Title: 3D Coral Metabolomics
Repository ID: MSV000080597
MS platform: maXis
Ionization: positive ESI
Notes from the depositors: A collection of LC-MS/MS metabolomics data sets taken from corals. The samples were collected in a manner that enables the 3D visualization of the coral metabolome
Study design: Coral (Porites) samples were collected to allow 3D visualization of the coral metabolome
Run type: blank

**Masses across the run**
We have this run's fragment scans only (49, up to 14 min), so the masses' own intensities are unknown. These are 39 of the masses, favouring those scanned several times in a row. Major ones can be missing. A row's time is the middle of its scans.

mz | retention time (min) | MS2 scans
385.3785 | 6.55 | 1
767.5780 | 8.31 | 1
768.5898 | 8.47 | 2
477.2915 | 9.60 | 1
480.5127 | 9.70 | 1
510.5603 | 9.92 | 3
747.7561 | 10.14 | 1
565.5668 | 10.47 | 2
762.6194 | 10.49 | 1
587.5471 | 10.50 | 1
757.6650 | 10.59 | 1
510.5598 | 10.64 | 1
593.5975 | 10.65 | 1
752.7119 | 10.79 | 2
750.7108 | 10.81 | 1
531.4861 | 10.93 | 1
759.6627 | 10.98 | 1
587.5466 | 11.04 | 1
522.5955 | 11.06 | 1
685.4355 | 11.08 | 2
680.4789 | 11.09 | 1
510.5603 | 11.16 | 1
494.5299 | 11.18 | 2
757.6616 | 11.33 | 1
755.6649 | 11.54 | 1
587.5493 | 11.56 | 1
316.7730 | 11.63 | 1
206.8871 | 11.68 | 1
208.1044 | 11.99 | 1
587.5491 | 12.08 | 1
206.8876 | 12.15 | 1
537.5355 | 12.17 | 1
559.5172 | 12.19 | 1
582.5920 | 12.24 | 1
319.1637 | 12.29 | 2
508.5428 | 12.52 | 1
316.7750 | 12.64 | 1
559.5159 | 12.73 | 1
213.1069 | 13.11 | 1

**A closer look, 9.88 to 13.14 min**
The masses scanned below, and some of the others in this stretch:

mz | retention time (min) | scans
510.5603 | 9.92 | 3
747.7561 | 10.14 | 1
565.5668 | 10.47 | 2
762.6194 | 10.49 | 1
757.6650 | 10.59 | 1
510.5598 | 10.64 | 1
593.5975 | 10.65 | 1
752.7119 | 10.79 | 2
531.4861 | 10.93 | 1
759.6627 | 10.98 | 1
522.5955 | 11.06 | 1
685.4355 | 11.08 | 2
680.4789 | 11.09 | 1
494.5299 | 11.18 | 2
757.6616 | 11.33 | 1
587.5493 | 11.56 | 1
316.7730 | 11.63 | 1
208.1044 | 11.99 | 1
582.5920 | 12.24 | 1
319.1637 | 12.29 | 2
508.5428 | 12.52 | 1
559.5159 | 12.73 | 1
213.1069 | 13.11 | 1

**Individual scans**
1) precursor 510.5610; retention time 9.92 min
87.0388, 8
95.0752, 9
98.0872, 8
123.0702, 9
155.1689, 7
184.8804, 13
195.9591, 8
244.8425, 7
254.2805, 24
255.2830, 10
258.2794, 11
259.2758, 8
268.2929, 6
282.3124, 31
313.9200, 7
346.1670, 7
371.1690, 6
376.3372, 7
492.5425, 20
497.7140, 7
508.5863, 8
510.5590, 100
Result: Tentative composition C34H72NO+.

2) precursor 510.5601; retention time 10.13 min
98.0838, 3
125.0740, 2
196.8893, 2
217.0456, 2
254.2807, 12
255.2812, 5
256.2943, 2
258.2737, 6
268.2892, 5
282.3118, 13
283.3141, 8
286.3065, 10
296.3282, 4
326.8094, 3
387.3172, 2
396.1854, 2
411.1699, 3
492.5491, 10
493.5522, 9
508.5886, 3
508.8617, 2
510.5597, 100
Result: Tentative composition C34H72NO+.

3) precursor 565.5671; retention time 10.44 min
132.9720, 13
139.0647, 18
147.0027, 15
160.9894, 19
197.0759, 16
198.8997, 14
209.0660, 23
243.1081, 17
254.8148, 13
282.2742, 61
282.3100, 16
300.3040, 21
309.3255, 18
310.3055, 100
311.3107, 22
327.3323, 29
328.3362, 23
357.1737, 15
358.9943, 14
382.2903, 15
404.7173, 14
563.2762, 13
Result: Tentative composition C36H73N2O2+. Much of the strong signal is not assigned to this ion.

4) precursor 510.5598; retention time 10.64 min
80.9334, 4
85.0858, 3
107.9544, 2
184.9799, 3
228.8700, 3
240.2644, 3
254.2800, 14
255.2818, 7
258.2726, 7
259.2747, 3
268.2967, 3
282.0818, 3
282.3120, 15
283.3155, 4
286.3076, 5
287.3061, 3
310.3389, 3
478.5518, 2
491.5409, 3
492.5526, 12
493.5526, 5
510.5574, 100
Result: Tentative composition C34H72NO+.

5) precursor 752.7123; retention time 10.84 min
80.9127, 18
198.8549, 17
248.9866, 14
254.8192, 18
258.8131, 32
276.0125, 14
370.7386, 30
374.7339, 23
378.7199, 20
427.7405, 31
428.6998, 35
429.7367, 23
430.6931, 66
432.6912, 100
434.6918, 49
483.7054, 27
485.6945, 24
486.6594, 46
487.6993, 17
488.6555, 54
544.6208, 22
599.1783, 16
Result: Tentative composition C47H94NO5+. Much of the strong signal is not assigned to this ion.

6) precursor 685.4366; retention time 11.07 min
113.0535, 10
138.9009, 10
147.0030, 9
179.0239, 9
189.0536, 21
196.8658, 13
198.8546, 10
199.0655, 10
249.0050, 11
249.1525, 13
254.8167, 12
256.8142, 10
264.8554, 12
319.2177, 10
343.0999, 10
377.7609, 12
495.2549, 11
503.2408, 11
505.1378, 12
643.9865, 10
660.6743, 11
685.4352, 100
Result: Ion formula C42H63NaO4P+; adduct and structure open. This ion alone may not settle the call. Much of the strong signal is not assigned to this ion.

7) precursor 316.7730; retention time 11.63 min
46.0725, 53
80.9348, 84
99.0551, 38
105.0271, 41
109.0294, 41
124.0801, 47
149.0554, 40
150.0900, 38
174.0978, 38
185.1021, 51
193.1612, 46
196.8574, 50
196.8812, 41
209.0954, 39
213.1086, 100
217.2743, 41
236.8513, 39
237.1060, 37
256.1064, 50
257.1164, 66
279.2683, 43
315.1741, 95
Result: By mass alone: 109.0294 C6H5O2+, 99.0551 C4H7N2O+. Formula: undetermined. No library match.

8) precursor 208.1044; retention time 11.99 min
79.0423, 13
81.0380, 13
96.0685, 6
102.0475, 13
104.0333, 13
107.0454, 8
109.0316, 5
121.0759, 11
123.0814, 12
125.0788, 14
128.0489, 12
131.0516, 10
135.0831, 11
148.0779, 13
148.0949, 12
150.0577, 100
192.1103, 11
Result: Formula: undetermined. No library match.

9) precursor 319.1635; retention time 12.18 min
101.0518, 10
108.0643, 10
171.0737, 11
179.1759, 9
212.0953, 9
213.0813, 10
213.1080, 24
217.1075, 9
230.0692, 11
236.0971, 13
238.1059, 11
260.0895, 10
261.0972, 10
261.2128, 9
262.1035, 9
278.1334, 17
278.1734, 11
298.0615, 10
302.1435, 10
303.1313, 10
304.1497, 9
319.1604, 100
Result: Neutral losses: C3H9N to 260.0895. By mass alone: 108.0643 C3H10NO3+. Formula: undetermined. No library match.

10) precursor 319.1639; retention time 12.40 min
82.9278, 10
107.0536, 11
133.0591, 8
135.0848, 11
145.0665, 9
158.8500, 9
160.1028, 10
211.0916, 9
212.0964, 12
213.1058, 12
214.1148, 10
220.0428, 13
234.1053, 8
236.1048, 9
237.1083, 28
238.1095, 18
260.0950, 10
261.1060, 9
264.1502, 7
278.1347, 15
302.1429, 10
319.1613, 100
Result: Formula: undetermined. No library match.

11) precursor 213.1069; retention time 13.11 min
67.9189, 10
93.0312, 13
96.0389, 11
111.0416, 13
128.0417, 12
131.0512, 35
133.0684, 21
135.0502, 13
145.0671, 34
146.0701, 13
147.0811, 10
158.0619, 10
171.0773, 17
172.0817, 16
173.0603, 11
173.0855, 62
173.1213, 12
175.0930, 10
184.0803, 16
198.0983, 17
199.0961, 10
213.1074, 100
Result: Formula candidates: C10H17N2OS+, score 0.09. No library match.

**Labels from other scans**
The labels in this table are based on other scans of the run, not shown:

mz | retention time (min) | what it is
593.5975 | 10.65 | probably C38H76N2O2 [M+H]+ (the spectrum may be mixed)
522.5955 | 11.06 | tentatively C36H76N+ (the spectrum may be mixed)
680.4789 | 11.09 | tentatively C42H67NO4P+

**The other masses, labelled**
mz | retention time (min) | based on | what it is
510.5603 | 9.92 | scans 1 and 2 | tentatively C34H72NO+
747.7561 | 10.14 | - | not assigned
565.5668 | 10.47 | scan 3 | tentatively C36H73N2O2+ (the spectrum may be mixed)
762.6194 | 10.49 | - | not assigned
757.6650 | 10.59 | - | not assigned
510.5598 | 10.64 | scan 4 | tentatively C34H72NO+
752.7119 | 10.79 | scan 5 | tentatively C47H94NO5+ (the spectrum may be mixed)
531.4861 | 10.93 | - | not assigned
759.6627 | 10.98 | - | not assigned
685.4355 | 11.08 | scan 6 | probably C42H63NaO4P+ (the spectrum may be mixed)
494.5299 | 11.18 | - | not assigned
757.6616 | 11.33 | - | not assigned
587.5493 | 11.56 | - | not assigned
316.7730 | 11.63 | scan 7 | not assigned
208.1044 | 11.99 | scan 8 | not assigned
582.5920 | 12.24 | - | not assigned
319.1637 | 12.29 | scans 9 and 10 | not assigned
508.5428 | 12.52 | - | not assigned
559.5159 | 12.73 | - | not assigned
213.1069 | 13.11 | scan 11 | not assigned